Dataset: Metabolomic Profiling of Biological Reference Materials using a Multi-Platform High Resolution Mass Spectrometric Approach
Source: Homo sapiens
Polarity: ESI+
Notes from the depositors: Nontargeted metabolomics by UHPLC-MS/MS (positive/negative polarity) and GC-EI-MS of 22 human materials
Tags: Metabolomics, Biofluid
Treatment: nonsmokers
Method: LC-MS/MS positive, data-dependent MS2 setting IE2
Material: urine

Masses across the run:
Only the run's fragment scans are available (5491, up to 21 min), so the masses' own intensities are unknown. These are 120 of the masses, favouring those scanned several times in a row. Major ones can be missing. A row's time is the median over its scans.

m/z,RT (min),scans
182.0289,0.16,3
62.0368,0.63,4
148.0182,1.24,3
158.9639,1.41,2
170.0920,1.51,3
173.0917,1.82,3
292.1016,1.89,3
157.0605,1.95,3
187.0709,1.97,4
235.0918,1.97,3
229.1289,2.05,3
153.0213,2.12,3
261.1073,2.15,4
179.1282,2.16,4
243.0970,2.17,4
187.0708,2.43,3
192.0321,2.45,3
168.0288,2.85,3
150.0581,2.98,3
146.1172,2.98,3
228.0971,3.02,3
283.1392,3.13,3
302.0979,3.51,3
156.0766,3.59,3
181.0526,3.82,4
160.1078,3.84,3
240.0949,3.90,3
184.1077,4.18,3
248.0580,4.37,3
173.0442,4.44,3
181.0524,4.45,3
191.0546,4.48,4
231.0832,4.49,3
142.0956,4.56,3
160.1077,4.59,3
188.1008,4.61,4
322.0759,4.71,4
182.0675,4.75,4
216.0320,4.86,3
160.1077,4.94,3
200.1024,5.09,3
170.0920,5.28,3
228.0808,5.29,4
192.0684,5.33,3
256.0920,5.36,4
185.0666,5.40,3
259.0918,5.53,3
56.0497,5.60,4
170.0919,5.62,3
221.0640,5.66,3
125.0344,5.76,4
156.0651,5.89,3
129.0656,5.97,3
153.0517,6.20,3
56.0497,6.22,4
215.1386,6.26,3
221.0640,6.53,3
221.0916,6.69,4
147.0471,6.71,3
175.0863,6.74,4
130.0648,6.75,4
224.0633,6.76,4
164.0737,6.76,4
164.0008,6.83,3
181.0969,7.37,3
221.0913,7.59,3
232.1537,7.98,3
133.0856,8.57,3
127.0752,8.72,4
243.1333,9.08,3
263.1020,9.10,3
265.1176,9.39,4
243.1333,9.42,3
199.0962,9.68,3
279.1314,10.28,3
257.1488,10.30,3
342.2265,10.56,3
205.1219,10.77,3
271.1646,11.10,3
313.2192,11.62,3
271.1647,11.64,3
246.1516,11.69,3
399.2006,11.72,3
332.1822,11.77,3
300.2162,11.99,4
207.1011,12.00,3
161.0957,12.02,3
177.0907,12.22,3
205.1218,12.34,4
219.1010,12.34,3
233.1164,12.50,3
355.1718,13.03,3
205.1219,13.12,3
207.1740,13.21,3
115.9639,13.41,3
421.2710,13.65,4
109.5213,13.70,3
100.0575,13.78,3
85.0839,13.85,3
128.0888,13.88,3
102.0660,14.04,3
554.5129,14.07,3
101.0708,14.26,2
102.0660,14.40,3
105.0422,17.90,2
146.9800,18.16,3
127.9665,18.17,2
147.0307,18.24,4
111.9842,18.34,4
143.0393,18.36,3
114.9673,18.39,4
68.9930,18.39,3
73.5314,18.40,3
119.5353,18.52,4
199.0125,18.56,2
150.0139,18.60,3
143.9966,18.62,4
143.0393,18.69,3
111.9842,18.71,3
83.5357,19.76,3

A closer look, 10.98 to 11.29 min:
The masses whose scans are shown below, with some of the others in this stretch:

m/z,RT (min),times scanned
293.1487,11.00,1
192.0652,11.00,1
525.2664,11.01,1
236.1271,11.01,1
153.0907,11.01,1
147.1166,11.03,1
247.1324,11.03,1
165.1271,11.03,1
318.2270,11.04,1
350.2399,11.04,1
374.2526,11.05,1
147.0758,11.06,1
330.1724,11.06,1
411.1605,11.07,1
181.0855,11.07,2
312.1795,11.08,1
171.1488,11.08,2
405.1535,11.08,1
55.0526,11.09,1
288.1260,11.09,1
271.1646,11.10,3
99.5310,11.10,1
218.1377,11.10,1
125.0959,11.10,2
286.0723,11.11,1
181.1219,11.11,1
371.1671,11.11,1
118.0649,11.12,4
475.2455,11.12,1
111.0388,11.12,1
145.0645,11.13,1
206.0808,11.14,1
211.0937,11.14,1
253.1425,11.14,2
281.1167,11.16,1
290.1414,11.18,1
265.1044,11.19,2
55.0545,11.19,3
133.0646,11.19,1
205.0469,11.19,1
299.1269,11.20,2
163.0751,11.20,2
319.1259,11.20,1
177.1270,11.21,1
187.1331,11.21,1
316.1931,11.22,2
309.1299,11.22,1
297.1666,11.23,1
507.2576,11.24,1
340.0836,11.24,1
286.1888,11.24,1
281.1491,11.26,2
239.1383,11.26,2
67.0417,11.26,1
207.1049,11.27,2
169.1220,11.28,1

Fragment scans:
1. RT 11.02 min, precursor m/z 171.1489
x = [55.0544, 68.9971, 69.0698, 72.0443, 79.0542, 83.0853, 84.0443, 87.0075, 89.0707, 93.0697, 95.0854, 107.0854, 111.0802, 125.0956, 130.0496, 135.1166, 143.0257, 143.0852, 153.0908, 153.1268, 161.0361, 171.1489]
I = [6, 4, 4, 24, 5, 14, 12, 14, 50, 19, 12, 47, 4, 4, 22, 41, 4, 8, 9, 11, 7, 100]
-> Likely formula C9H18N2O ([M+H]+, ion C9H19N2O+).
Fragment ions: 171.1489 C9H19N2O+ (precursor); 125.0956 C8H13O+ (CH6N2 lost); 111.0802 C7H11O+ (C2H8N2 lost); 107.0854 C8H11+; 95.0854 C7H11+ (C2H8N2O lost); 93.0697 C7H9+; 89.0707 C3H9N2O+ (C6H10 lost); 84.0443 C4H6NO+ (C5H13N lost); 83.0853 C6H11+ (C3H8N2O lost); 79.0542 C6H7+; 72.0443 C3H6NO+ (C6H13N lost); 69.0698 C5H9+ (C4H10N2O lost); 55.0544 C4H7+ (C5H12N2O lost)

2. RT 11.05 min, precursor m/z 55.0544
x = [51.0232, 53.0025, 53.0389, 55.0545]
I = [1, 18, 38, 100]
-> The ion is C4H7+. Possibly formed in the source.

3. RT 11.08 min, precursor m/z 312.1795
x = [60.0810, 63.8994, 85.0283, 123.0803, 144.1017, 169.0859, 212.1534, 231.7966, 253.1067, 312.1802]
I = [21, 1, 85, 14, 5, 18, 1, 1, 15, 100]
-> Tentative composition C16H26NO5+.
Fragment ions: 312.1802 C16H26NO5+ (precursor); 253.1067 C13H17O5+ (C3H9N lost); 169.0859 C9H13O3+ (C7H13NO2 lost); 144.1017 C7H14NO2+ (C9H12O3 lost); 123.0803 C8H11O+ (C8H15NO4 lost); 85.0283 C4H5O2+; 60.0810 C3H10N+

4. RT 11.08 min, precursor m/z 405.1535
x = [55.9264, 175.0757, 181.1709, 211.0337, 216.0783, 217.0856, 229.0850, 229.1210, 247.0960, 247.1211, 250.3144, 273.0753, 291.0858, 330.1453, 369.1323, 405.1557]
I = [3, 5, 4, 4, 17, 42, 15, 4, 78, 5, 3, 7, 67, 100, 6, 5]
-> The ion is C21H25O8+.
Fragment ions: 405.1557 C21H25O8+ (precursor); 369.1323 C21H21O6+ (2 H2O lost); 330.1453 C19H22O5+•; 291.0858 C15H15O6+ (C6H10O2 lost); 273.0753 C15H13O5+ (C6H12O3 lost); 247.0960 C14H15O4+ (C7H10O4 lost); 229.0850 C14H13O3+ (C7H12O5 lost); 217.0856 C13H13O3+ (C8H12O5 lost); 216.0783 C13H12O3+•; 175.0757 C11H11O2+

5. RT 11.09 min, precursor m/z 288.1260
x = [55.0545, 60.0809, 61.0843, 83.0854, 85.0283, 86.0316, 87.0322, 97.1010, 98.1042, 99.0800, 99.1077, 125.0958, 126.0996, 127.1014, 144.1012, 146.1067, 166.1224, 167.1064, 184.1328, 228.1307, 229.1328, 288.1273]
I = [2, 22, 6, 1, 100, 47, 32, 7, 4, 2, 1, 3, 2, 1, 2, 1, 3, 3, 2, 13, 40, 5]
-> Low-mass fragments fit 97.1010 C7H13+, 85.0283 C4H5O2+, 60.0809 C3H10N+. Possible markers: 85.0283 (the acylcarnitine marker).

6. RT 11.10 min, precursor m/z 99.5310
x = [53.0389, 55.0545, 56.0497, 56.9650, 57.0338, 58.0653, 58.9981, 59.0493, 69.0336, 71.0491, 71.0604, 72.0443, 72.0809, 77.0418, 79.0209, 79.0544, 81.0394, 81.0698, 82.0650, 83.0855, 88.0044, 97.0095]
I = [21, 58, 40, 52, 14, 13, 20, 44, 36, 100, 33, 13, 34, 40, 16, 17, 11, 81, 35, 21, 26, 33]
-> Not annotated.

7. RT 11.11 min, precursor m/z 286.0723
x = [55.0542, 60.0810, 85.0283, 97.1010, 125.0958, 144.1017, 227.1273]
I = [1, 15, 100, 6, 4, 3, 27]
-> Low-mass fragments fit 97.1010 C7H13+, 85.0283 C4H5O2+, 60.0810 C3H10N+. Possible markers: 85.0283 (the acylcarnitine marker).

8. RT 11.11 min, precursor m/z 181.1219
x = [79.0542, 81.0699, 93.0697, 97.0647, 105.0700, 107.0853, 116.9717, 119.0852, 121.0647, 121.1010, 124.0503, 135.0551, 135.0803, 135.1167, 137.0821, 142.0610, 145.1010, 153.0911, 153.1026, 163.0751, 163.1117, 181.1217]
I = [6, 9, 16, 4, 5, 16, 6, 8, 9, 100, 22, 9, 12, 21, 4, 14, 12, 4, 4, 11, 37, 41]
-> Likely formula C11H16O2 ([M+H]+, ion C11H17O2+).
Fragment ions: 181.1217 C11H17O2+ (precursor); 163.1117 C11H15O+ (H2O lost); 145.1010 C11H13+ (2 H2O lost); 135.1167 C10H15+ (CH2O2 lost); 135.0803 C9H11O+ (C2H6O lost); 121.1010 C9H13+ (C2H4O2 lost); 121.0647 C8H9O+ (C3H8O lost); 119.0852 C9H11+ (C2H6O2 lost); 107.0853 C8H11+ (C3H6O2 lost); 105.0700 C8H9+ (C3H8O2 lost); 97.0647 C6H9O+ (C5H8O lost); 93.0697 C7H9+ (C4H8O2 lost); 81.0699 C6H9+ (C5H8O2 lost); 79.0542 C6H7+ (C5H10O2 lost)

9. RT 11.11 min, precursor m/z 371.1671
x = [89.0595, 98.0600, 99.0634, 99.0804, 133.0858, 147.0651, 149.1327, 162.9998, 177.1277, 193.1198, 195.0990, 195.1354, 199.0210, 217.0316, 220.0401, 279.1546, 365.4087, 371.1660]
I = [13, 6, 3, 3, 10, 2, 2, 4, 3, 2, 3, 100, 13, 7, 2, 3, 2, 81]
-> Likely formula C16H28O8 ([M+Na]+, ion C16H28NaO8+).
Fragment ions: 371.1660 C16H28NaO8+ (precursor); 217.0316 C6H10NaO7+ (C10H18O lost); 199.0210 C6H8NaO6+ (C10H20O2 lost); 195.1354 C10H20NaO2+ (C6H8O6 lost); 133.0858 C6H13O3+; 89.0595 C4H9O2+

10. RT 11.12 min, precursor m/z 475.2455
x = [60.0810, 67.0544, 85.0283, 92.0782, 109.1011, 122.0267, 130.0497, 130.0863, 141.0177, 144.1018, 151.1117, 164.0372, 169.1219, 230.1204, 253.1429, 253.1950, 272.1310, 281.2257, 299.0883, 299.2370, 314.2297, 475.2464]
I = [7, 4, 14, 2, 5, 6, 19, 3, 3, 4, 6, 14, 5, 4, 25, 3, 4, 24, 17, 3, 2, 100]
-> Low-mass fragments fit 169.1219 C10H17O2+, 151.1117 C10H15O+, 144.1018 C7H14NO2+, 130.0863 C6H12NO2+, 130.0497 C5H8NO3+, 109.1011 C8H13+, 85.0283 C4H5O2+, 67.0544 C5H7+, 60.0810 C3H10N+. Possible markers: 85.0283 (the acylcarnitine marker). Formula candidates: C22H39N2O7S+ 0.10.

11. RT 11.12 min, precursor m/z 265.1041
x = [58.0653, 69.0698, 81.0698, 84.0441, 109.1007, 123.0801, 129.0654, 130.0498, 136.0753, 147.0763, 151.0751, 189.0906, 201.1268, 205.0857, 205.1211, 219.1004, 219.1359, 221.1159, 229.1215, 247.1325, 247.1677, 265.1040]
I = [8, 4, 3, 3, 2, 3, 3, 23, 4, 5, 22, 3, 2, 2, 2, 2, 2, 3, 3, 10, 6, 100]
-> Tentative composition C12H18NaO5+. Another ion of the same compound would help confirm this.

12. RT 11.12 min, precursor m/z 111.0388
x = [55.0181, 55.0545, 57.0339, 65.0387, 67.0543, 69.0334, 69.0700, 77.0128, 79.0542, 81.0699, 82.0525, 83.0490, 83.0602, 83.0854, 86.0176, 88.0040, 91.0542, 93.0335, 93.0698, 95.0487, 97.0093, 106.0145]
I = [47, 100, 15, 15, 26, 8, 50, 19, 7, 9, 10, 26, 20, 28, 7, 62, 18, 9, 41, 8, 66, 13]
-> No confident match or formula.

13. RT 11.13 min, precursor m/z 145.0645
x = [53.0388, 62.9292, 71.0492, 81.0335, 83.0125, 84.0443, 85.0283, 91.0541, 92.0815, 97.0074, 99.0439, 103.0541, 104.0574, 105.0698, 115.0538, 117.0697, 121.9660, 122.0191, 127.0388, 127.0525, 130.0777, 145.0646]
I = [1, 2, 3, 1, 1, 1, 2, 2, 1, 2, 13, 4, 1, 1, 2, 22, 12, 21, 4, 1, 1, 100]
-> Tentative composition C10H9O+.

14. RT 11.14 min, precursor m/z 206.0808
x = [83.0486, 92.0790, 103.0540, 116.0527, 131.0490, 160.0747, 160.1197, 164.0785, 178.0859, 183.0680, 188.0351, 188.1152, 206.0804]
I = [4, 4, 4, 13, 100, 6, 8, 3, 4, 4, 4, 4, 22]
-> The ion is C11H12NO3+.
Fragment ions: 206.0804 C11H12NO3+ (precursor); 178.0859 C10H12NO2+ (CO lost); 160.0747 C10H10NO+ (CH2O2 lost); 131.0490 C9H7O+ (C2H5NO2 lost); 103.0540 C8H7+ (C3H5NO3 lost); 83.0486 C5H7O+ (C6H5NO2 lost)

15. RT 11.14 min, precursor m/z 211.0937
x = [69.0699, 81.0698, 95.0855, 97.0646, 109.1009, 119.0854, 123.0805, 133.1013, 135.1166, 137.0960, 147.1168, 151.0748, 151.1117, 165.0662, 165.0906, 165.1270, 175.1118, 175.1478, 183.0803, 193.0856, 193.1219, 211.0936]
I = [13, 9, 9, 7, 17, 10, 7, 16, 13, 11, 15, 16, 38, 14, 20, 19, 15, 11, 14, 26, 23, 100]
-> Likely formula C9H16O4 ([M+Na]+, ion C9H16NaO4+).

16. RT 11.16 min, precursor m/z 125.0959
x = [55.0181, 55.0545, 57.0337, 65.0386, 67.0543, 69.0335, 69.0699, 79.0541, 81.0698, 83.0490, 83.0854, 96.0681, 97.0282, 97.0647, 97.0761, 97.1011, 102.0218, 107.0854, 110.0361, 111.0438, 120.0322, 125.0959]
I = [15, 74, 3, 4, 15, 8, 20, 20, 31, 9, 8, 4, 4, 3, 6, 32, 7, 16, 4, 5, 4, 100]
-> The ion is C8H13O+. Possibly formed in the source.
Fragment ions: 125.0959 C8H13O+ (precursor); 107.0854 C8H11+ (H2O lost); 97.1011 C7H13+ (CO lost); 83.0854 C6H11+ (C2H2O lost); 83.0490 C5H7O+ (C3H6 lost); 81.0698 C6H9+ (C2H4O lost); 79.0541 C6H7+ (C2H6O lost); 69.0699 C5H9+ (C3H4O lost); 69.0335 C4H5O+ (C4H8 lost); 67.0543 C5H7+ (C3H6O lost); 65.0386 C5H5+ (C3H8O lost); 57.0337 C3H5O+ (C5H8 lost); 55.0545 C4H7+ (C4H6O lost); 55.0181 C3H3O+ (C5H10 lost)

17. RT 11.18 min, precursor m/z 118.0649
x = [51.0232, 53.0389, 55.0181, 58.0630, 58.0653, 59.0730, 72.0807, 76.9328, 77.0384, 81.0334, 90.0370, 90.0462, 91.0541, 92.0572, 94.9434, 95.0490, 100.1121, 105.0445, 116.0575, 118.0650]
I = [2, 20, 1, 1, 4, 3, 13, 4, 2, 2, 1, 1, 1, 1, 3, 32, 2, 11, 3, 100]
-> The ion is C8H8N+.

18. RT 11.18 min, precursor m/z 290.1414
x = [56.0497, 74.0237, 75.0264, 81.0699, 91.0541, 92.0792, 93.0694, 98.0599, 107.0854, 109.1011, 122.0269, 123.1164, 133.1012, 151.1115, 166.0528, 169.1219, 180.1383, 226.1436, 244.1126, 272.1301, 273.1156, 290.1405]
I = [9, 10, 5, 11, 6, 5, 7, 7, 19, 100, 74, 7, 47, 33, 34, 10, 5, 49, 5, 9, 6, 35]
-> Likely formula C13H23NO4S ([M+H]+, ion C13H24NO4S+). Likely class: Carboxylic acids and derivatives.
Fragment ions: 290.1405 C13H24NO4S+ (precursor); 273.1156 C13H21O4S+ (NH3 lost); 272.1301 C13H22NO3S+ (H2O lost); 226.1436 C12H20NO3+ (CH4OS lost); 180.1383 C11H18NO+ (C2H6O3S lost); 169.1219 C10H17O2+ (C3H7NO2S lost); 166.0528 C5H12NO3S+ (C8H12O lost); 151.1115 C10H15O+ (C3H9NO3S lost); 133.1012 C10H13+; 123.1164 C9H15+ (C4H9NO4S lost); 122.0269 C3H8NO2S+ (C10H16O2 lost); 109.1011 C8H13+ (C5H11NO4S lost); 107.0854 C8H11+ (C5H13NO4S lost); 98.0599 C5H8NO+ (C8H16O3S lost); 93.0694 C7H9+ (C6H15NO4S lost); 91.0541 C7H7+; 81.0699 C6H9+; 74.0237 C2H4NO2+; 56.0497 C3H6N+

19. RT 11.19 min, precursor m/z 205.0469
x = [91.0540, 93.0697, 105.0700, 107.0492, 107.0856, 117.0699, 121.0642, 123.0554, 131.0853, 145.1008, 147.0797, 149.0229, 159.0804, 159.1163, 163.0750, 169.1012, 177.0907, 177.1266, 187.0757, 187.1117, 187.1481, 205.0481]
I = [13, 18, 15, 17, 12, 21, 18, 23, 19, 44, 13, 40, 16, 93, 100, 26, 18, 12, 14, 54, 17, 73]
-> Tentative composition C9H10NaO4+. Another ion of the same compound would help confirm this.

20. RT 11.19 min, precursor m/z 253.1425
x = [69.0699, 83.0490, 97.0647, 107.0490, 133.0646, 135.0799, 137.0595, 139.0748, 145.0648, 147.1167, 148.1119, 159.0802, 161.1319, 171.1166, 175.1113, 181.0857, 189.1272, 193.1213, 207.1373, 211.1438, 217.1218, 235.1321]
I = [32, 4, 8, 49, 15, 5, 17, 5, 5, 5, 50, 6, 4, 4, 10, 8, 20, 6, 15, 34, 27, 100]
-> Likely formula C14H20O4 ([M+H]+, ion C14H21O4+).
Fragment ions: 235.1321 C14H19O3+ (H2O lost); 217.1218 C14H17O2+ (2 H2O lost); 207.1373 C13H19O2+ (CH2O2 lost); 193.1213 C12H17O2+ (C2H4O2 lost); 189.1272 C13H17O+ (CH2O2 + H2O lost); 181.0857 C10H13O3+ (C4H8O lost); 175.1113 C12H15O+ (C2H6O3 lost); 159.0802 C11H11O+; 147.1167 C11H15+ (C3H6O4 lost); 139.0748 C8H11O2+ (C6H10O2 lost); 137.0595 C8H9O2+ (C6H12O2 lost); 135.0799 C9H11O+ (C5H10O3 lost); 133.0646 C9H9O+ (C5H12O3 lost); 107.0490 C7H7O+ (C7H14O3 lost); 97.0647 C6H9O+ (C8H12O3 lost); 69.0699 C5H9+ (C9H12O4 lost)

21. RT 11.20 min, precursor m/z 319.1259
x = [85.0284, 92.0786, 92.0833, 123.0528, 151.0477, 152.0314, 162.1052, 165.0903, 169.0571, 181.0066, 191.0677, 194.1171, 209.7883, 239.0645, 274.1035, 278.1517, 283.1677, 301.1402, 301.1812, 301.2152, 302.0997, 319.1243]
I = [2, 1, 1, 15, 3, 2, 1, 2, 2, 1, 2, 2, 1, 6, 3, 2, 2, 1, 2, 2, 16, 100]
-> Tentative composition C14H20N2NaO5+.
Fragment ions: 319.1243 C14H20N2NaO5+ (precursor); 302.0997 C14H17NNaO5+ (NH3 lost); 239.0645 C8H12N2NaO5+ (C6H8 lost); 194.1171 C11H16NO2+ (C3H4NNaO3 lost); 191.0677 C9H12NaO3+ (C5H8N2O2 lost); 169.0571 C5H10N2NaO3+ (C9H10O2 lost); 165.0903 C10H13O2+ (C4H7N2NaO3 lost); 152.0314 C5H7NNaO3+ (C9H13NO2 lost); 151.0477 C5H8N2NaO2+ (C9H12O3 lost); 123.0528 C4H8N2NaO+ (C10H12O4 lost); 85.0284 C4H5O2+

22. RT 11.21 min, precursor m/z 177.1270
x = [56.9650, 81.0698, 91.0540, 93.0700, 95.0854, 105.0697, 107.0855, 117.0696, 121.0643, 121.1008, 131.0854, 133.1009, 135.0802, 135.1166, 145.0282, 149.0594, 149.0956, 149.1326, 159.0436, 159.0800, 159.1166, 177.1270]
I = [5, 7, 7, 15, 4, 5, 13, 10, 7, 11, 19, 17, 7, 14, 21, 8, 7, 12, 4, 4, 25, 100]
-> The ion is C12H17O+.
Fragment ions: 177.1270 C12H17O+ (precursor); 159.1166 C12H15+ (H2O lost); 149.1326 C11H17+ (CO lost); 149.0956 C10H13O+ (C2H4 lost); 135.1166 C10H15+ (C2H2O lost); 135.0802 C9H11O+ (C3H6 lost); 133.1009 C10H13+ (C2H4O lost); 131.0854 C10H11+ (C2H6O lost); 121.1008 C9H13+ (C3H4O lost); 121.0643 C8H9O+ (C4H8 lost); 117.0696 C9H9+ (C3H8O lost); 107.0855 C8H11+ (C4H6O lost); 105.0697 C8H9+ (C4H8O lost); 95.0854 C7H11+ (C5H6O lost); 93.0700 C7H9+ (C5H8O lost); 91.0540 C7H7+ (C5H10O lost); 81.0698 C6H9+ (C6H8O lost)

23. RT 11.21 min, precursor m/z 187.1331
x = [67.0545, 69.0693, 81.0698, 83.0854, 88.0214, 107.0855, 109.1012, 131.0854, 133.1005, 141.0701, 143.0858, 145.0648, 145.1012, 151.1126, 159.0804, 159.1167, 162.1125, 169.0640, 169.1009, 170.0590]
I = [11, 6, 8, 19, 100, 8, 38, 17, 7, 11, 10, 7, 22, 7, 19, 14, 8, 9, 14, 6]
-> Low-mass fragments fit 133.1005 C10H13+, 109.1012 C8H13+, 83.0854 C6H11+, 81.0698 C6H9+, 69.0693 C5H9+, 67.0545 C5H7+.

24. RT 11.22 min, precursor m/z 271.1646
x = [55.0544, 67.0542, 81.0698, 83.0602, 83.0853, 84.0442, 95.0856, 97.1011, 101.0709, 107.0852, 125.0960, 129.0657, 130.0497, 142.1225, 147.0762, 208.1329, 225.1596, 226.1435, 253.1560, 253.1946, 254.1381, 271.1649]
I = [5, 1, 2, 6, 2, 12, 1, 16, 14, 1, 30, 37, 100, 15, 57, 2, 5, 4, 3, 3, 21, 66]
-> FA 8:1 amide of glutamine, C13H22N2O4, [M+H]+ (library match). (N-acyl amide).
Fragment ions: 271.1649 C13H23N2O4+ (precursor); 254.1381 C13H20NO4+ (NH3 lost); 226.1435 C12H20NO3+ (CH3NO lost); 225.1596 C12H21N2O2+ (CH2O2 lost); 208.1329 C12H18NO2+ (CH5NO2 lost); 147.0762 C5H11N2O3+ (C8H12O lost); 142.1225 C8H16NO+ (C5H7NO3 lost); 130.0497 C5H8NO3+ (C8H15NO lost); 129.0657 C5H9N2O2+ (C8H14O2 lost); 125.0960 C8H13O+ (C5H10N2O3 lost); 107.0852 C8H11+ (C5H12N2O4 lost); 101.0709 C4H9N2O+ (C9H14O3 lost); 97.1011 C7H13+ (C6H10N2O4 lost); 84.0442 C4H6NO+ (C9H17NO3 lost); 83.0853 C6H11+ (C7H12N2O4 lost); 83.0602 C4H7N2+ (C9H16O4 lost); 81.0698 C6H9+ (C7H14N2O4 lost); 67.0542 C5H7+; 55.0544 C4H7+

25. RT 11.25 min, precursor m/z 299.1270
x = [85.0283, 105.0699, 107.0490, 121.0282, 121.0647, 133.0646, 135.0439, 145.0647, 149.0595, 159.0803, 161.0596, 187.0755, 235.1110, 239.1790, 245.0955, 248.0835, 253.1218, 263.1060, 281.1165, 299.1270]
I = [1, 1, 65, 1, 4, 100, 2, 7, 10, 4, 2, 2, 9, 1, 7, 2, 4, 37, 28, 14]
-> C18H18O4, seen as [M+H]+. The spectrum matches Enterolactone, O=C1OCC(Cc2cccc(O)c2)C1Cc1cccc(O)c1 (MSI level 2). Compound class: Lignans, neolignans and related compounds > Furanoid lignans.
Fragment ions: 299.1270 C18H19O4+ (precursor); 281.1165 C18H17O3+ (H2O lost); 263.1060 C18H15O2+ (2 H2O lost); 253.1218 C17H17O2+ (CH2O2 lost); 245.0955 C18H13O+ (3 H2O lost); 235.1110 C17H15O+ (CH2O2 + H2O lost); 187.0755 C12H11O2+ (C6H8O2 lost); 161.0596 C10H9O2+ (C8H10O2 lost); 159.0803 C11H11O+ (C7H8O3 lost); 149.0595 C9H9O2+ (C9H10O2 lost); 145.0647 C10H9O+ (C8H10O3 lost); 135.0439 C8H7O2+ (C10H12O2 lost); 133.0646 C9H9O+ (C9H10O3 lost); 121.0647 C8H9O+ (C10H10O3 lost); 121.0282 C7H5O2+ (C11H14O2 lost); 107.0490 C7H7O+ from *Cc1cccc(O)c1; 105.0699 C8H9+ (C10H10O4 lost)

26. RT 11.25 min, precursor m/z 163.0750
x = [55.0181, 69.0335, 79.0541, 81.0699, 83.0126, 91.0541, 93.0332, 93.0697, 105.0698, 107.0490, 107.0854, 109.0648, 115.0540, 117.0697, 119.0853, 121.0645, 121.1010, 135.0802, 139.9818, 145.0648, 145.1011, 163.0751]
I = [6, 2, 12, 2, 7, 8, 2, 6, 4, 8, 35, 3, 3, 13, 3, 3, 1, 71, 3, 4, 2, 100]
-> The ion is C10H11O2+.
Fragment ions: 163.0751 C10H11O2+ (precursor); 145.0648 C10H9O+ (H2O lost); 135.0802 C9H11O+ (CO lost); 117.0697 C9H9+ (CH2O2 lost); 115.0540 C9H7+ (CH4O2 lost); 107.0854 C8H11+ (C2O2 lost); 107.0490 C7H7O+ (C3H4O lost); 105.0698 C8H9+ (C2H2O2 lost); 93.0697 C7H9+ (C3H2O2 lost); 91.0541 C7H7+ (C3H4O2 lost); 83.0126 C4H3O2+ (C6H8 lost); 79.0541 C6H7+ (C4H4O2 lost); 55.0181 C3H3O+ (C7H8O lost)

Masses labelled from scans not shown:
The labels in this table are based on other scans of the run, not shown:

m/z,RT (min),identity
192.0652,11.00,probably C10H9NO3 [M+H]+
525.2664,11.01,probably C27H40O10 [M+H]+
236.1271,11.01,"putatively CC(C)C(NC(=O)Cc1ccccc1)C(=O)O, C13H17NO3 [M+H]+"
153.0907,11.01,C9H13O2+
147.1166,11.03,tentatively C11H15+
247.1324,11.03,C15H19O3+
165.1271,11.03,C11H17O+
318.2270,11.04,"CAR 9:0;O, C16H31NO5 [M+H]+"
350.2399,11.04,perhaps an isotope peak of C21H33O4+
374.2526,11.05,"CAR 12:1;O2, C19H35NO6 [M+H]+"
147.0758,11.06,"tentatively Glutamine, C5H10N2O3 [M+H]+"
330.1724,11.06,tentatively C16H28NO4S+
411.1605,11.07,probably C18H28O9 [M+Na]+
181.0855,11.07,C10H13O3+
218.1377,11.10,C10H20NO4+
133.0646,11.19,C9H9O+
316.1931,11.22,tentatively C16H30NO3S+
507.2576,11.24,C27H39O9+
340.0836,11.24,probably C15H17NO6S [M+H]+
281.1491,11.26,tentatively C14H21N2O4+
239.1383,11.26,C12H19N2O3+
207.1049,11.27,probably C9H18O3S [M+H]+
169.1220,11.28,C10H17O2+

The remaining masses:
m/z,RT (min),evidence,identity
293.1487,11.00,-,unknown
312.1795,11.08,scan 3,tentatively C16H26NO5+
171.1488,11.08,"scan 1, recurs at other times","probably C9H18N2O [M+H]+ (perhaps background, or a peak's tail)"
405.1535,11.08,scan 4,C21H25O8+
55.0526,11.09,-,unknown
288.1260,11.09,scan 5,unknown
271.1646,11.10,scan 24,"putatively FA 8:1 amide of glutamine, C13H22N2O4 [M+H]+"
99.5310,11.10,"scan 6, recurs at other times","unknown (perhaps background, or a peak's tail)"
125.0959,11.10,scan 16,C8H13O+
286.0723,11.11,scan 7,unknown
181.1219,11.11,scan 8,probably C11H16O2 [M+H]+
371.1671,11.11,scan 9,probably C16H28O8 [M+Na]+
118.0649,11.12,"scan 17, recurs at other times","probably C8H8N+ (perhaps background, or a peak's tail)"
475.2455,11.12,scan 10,unknown
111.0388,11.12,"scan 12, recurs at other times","unknown (perhaps background, or a peak's tail)"
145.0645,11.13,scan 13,tentatively C10H9O+
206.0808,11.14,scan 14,C11H12NO3+
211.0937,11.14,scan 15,probably C9H16O4 [M+Na]+
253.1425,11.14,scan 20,probably C14H20O4 [M+H]+
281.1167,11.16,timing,probably [M+H-H2O]+ of the molecule that gives 299.1269 (putatively Enterolactone)
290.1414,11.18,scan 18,probably C13H23NO4S [M+H]+
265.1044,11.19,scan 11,tentatively C12H18NaO5+
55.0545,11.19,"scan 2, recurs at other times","probably C4H7+ (perhaps background, or a peak's tail)"
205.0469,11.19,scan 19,tentatively C9H10NaO4+
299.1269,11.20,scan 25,"putatively Enterolactone, C18H18O4 [M+H]+"
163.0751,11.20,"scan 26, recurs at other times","C10H11O2+ (perhaps background, or a peak's tail)"
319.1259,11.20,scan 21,tentatively C14H20N2NaO5+
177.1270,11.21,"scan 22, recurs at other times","C12H17O+ (perhaps background, or a peak's tail)"
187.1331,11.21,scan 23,unknown
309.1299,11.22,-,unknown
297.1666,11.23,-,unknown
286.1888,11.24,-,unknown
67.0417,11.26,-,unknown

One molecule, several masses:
- At 11.20 min, 2 masses probably come from one molecule, putatively Enterolactone (C18H18O4): 299.1269 [M+H]+ and 281.1167 [M+H-H2O]+.